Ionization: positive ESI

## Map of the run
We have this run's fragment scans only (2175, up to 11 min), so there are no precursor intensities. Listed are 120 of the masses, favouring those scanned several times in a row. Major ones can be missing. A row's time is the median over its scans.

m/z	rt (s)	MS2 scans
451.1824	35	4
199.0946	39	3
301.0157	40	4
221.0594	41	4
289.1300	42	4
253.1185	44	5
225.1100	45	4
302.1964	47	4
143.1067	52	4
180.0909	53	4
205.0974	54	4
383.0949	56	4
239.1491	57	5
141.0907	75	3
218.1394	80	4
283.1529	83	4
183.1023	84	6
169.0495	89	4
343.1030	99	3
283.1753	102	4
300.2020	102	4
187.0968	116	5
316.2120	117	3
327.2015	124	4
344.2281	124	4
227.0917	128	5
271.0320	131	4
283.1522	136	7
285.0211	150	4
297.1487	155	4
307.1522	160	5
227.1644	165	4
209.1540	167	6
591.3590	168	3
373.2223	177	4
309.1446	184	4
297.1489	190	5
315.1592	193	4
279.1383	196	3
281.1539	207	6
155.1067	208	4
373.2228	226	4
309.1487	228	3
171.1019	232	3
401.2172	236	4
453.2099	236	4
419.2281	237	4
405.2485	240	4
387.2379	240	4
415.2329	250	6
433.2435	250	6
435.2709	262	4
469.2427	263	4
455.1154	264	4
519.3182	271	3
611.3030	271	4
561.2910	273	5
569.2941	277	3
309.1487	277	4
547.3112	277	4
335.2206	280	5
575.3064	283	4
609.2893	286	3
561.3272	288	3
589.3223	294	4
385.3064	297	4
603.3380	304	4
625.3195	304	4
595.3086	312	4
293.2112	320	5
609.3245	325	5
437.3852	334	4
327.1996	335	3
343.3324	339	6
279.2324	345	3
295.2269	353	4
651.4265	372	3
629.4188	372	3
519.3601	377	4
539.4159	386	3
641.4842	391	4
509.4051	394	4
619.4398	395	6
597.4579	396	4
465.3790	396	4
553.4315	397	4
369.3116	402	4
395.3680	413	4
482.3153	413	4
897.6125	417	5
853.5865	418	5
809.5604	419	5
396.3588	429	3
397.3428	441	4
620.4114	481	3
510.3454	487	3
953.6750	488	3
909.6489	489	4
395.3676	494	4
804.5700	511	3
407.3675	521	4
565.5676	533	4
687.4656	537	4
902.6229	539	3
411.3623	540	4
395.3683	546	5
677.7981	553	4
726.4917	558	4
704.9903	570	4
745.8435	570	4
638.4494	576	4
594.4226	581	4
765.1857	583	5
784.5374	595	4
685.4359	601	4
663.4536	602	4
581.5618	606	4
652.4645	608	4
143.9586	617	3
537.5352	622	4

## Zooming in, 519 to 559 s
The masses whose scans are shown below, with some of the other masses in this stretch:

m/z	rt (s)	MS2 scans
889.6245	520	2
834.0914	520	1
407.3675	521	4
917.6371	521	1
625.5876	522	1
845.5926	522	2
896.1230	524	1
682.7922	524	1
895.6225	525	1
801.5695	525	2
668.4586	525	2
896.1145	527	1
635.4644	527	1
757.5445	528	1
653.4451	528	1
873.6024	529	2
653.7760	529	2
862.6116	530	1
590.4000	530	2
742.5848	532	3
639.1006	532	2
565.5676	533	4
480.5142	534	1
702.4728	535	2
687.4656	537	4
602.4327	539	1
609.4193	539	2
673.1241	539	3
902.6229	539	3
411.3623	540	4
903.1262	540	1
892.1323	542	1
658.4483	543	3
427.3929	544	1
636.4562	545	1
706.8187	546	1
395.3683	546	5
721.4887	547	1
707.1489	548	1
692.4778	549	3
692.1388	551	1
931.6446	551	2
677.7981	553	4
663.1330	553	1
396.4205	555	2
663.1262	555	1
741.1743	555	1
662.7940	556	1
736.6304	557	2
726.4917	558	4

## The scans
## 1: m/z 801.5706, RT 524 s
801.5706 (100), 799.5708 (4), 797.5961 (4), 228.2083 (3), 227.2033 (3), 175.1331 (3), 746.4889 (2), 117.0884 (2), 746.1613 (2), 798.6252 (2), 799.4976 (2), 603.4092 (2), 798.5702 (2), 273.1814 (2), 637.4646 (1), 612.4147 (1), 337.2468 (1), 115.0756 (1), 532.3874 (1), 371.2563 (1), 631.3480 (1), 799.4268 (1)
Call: Best ion formula, uncertain: C42H82NaO12+. This scan alone may not settle the call.

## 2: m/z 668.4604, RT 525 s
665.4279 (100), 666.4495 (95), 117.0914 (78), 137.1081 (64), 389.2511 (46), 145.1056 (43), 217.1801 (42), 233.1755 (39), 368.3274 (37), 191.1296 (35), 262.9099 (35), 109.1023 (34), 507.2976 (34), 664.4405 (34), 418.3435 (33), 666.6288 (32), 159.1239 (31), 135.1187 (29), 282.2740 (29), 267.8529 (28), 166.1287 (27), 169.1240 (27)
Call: By mass alone: 159.1239 C6H15N4O+, 117.0914 C6H13O2+. Formula: undetermined. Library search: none.

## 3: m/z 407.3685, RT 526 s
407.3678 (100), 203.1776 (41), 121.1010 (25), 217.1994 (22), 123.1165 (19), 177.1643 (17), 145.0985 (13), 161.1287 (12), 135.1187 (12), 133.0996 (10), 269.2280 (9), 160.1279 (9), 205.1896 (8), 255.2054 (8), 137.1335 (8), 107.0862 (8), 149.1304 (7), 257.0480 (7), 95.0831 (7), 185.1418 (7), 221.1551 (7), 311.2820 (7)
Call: Ion formula C30H47+; adduct and structure open. This scan alone may not settle the call.

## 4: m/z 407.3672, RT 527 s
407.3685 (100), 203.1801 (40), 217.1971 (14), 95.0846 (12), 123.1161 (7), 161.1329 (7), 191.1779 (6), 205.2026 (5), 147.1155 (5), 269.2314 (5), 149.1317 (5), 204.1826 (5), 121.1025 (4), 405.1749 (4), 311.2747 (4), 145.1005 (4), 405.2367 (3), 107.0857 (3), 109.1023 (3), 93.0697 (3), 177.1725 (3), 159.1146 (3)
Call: Ion formula C30H47+; adduct and structure open. This scan alone may not settle the call.
Fragment ions: 93.0697 = C7H9+; 107.0857 = C8H11+; 109.1023 = C8H13+; 123.1161 = C9H15+; 145.1005 = C11H13+; 149.1317 = C11H17+; 161.1329 = C12H17+; 203.1801 = C15H23+; 311.2747 = C23H35+; 407.3685 = C30H47+ (precursor)
Structure candidates, most likely first: Betulin, C=C(C)C1CCC2(CO)CCC3(C)C(CCC4C5(C)CCC(O)C(C)(C)C5CCC43C)C12 as [M+H-2H2O]+: 8%; 3-epi-glochidiol, C=C(C)C1CCC2(C)CCC3(C)C(CCC4C5(C)C(O)CC(O)C(C)(C)C5CCC43C)C12 as [M+H-2H2O]+: 6%; C=CC12CCCC(=C)C1C1=CCC3C4(C)CCC(C)C(C)C4CCC3(C)C1(C)CC2 as [M+H]+: 4%; not listed: 82%

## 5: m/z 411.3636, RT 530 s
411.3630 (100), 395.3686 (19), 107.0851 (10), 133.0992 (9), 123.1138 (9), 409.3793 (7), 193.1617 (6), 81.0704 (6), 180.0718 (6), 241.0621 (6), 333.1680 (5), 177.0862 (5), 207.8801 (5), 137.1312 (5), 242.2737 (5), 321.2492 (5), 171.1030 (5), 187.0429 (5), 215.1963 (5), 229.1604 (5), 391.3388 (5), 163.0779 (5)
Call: Best ion formula, uncertain: C29H47O+. This scan alone may not settle the call.

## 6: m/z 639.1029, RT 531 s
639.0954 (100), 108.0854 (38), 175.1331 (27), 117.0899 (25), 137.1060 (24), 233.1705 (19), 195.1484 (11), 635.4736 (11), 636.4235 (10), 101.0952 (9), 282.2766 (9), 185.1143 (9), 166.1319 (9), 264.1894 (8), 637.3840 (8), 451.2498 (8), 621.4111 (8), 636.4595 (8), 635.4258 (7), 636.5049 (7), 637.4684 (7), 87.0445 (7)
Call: By mass alone: 87.0445 C4H7O2+. Formula: undetermined. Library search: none.

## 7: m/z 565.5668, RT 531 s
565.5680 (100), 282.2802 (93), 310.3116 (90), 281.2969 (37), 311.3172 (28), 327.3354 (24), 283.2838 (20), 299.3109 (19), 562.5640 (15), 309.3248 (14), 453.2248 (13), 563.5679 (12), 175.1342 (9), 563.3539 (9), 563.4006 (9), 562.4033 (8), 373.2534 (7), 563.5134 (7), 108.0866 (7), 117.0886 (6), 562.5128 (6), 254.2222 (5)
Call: Ion formula C36H73N2O2+; adduct and structure open. This scan alone may not settle the call.

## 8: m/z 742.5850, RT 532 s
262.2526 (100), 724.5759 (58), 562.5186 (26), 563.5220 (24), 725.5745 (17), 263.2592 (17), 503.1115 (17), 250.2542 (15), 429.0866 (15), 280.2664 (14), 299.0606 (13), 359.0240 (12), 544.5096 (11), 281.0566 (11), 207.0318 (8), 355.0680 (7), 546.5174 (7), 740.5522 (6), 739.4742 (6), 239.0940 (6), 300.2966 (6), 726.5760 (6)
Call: Ion formula C42H80NO9+; adduct and structure open. This scan alone may not settle the call.

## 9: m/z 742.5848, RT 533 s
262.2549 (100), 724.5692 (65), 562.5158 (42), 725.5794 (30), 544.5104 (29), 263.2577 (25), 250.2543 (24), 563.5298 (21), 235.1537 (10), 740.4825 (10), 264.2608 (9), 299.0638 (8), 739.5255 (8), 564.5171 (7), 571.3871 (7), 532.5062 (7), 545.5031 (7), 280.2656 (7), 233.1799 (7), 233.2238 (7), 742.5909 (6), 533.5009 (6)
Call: Best ion formula, uncertain: C42H80NO9+. This scan alone may not settle the call.

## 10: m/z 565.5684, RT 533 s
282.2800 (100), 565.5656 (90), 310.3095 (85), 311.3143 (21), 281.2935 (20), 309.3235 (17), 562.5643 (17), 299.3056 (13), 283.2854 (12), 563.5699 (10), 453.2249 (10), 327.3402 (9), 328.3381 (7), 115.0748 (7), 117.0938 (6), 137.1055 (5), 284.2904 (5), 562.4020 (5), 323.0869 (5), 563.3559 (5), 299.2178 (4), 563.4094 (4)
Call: Ion formula C36H73N2O2+; adduct and structure open. This scan alone may not settle the call.

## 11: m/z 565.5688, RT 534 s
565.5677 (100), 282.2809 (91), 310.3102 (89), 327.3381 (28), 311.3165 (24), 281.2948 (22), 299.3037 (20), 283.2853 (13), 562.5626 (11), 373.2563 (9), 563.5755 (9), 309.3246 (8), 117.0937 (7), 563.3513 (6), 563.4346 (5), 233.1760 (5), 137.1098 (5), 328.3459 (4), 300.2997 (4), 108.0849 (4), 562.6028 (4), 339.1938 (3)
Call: Best ion formula, uncertain: C36H73N2O2+. This scan alone may not settle the call.

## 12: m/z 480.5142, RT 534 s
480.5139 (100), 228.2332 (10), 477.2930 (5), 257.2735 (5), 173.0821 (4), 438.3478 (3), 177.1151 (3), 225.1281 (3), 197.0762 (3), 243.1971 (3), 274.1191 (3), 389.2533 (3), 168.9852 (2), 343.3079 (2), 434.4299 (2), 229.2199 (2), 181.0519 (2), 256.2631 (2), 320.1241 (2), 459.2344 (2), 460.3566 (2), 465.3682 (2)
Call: Best ion formula, uncertain: C32H66NO+.

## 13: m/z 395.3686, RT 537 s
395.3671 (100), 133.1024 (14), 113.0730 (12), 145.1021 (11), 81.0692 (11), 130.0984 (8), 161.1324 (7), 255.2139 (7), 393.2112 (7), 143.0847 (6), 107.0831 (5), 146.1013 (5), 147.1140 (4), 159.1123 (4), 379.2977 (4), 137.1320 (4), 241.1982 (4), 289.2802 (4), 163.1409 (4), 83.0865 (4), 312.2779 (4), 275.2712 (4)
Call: Best ion formula, uncertain: C29H47+. This scan alone may not settle the call.

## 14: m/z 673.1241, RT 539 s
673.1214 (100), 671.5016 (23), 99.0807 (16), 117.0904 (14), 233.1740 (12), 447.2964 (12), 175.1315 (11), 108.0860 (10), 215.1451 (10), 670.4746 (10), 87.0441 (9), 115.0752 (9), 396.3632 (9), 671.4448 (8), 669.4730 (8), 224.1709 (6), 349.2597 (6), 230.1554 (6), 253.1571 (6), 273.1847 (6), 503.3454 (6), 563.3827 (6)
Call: By mass alone: 115.0752 C6H11O2+, 99.0807 C6H11O+, 87.0441 C4H7O2+. Formula: undetermined. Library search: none.

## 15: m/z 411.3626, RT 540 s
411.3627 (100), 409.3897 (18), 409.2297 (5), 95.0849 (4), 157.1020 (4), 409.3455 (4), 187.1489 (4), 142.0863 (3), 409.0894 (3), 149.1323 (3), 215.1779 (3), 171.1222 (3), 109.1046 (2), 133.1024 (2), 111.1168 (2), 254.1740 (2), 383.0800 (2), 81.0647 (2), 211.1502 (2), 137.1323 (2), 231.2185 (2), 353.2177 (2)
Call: Best ion formula, uncertain: C29H47O+. This scan alone may not settle the call.

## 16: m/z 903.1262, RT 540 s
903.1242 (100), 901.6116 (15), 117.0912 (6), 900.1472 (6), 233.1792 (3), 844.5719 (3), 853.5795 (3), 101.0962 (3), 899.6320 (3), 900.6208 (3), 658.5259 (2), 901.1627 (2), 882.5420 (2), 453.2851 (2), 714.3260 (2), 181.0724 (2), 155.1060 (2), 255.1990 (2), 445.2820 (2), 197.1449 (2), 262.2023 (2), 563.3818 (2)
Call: By mass alone: 117.0912 C6H13O2+, 101.0962 C6H13O+. Formula: undetermined. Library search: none.

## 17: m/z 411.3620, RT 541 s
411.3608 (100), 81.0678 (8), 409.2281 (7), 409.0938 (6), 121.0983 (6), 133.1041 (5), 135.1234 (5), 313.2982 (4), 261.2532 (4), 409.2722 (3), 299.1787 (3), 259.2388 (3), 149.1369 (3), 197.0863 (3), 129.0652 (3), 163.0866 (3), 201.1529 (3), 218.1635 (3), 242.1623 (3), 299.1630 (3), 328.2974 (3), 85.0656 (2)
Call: Best ion formula, uncertain: C29H47O+. This scan alone may not settle the call.

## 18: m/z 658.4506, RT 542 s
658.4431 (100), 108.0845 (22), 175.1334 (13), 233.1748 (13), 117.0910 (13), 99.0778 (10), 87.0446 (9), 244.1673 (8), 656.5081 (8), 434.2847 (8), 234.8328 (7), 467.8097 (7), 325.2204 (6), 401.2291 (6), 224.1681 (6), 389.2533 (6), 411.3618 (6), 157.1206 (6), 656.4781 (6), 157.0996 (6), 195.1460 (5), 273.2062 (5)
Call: By mass alone: 117.0910 C6H13O2+, 87.0446 C4H7O2+. Formula: undetermined. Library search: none.

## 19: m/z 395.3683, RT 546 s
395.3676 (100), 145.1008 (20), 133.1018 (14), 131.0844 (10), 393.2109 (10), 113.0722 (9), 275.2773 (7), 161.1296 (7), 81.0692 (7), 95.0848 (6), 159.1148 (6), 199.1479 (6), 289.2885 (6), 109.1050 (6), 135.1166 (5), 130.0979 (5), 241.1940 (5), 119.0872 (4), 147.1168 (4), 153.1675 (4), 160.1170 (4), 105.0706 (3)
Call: Ion formula C29H47+; adduct and structure open. This scan alone may not settle the call.

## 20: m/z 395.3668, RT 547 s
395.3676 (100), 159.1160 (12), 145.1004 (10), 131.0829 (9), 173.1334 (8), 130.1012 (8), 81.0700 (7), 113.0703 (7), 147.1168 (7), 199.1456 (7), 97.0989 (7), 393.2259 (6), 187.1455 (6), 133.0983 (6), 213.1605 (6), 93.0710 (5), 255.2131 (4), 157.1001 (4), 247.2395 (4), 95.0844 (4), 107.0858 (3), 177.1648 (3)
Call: Ion formula C29H47+; adduct and structure open. This scan alone may not settle the call.

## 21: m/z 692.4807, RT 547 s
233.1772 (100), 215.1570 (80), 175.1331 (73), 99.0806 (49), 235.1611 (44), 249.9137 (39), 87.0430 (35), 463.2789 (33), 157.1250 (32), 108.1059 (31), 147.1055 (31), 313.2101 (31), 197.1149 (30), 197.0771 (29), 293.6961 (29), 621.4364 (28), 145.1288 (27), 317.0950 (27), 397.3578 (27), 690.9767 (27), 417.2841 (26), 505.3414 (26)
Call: By mass alone: 99.0806 C6H11O+. Formula: undetermined. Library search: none.

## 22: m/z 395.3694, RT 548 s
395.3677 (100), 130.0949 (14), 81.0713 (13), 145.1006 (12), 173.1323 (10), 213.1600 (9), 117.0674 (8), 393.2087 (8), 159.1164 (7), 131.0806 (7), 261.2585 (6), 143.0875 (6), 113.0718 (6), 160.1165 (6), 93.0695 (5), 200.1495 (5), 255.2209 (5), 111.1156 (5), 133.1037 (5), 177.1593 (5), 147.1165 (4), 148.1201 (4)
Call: By mass alone: 173.1323 C13H17+, 147.1165 C11H15+, 93.0695 C7H9+. Formula: undetermined. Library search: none.

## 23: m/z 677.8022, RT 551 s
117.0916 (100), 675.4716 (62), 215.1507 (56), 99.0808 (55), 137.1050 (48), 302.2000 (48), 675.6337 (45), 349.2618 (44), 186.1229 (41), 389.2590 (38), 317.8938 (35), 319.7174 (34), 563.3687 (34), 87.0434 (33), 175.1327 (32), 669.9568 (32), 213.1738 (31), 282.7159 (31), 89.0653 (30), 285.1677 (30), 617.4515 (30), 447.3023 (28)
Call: By mass alone: 117.0916 C6H13O2+, 99.0808 C6H11O+. Formula: undetermined. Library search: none.

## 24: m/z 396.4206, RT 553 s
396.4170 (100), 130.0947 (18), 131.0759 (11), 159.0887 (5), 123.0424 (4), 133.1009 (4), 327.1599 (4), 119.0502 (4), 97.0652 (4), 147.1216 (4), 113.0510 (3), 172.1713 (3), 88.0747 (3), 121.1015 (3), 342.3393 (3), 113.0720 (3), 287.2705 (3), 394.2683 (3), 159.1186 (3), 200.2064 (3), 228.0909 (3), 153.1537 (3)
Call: By mass alone: 121.1015 C9H13+, 97.0652 C6H9O+. Formula: undetermined. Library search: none.

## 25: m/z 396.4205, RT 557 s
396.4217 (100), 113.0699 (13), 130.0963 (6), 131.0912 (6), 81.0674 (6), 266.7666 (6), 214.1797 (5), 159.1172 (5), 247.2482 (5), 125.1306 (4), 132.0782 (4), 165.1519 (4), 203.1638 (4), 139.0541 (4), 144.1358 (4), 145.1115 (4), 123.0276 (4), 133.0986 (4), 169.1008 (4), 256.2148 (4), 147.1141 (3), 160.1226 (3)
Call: By mass alone: 159.1172 C12H15+. Formula: undetermined. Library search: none.

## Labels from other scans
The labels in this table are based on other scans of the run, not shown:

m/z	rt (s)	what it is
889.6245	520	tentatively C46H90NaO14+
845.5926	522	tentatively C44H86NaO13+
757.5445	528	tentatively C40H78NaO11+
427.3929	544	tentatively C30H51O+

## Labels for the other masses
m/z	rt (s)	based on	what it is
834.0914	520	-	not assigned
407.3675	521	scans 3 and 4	probably C30H47+
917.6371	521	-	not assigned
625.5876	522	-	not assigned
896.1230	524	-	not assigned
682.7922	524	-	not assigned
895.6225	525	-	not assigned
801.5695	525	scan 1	tentatively C42H82NaO12+
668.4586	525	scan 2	not assigned
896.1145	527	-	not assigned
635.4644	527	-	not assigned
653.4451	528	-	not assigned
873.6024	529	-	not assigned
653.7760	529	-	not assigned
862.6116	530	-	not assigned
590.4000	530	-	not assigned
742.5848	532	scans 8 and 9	probably C42H80NO9+
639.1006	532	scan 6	not assigned
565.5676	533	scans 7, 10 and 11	probably C36H73N2O2+
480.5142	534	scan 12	tentatively C32H66NO+
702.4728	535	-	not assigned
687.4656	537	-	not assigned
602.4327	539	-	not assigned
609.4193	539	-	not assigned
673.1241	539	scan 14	not assigned
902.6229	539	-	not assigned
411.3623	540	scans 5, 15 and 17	tentatively C29H47O+
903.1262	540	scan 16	not assigned
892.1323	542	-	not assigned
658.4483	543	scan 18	not assigned
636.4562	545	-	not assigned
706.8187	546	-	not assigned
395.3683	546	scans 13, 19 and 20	tentatively C29H47+
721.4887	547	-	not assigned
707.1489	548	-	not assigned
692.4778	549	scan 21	not assigned
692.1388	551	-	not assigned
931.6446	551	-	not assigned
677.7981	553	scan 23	not assigned
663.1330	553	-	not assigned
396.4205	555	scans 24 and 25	not assigned
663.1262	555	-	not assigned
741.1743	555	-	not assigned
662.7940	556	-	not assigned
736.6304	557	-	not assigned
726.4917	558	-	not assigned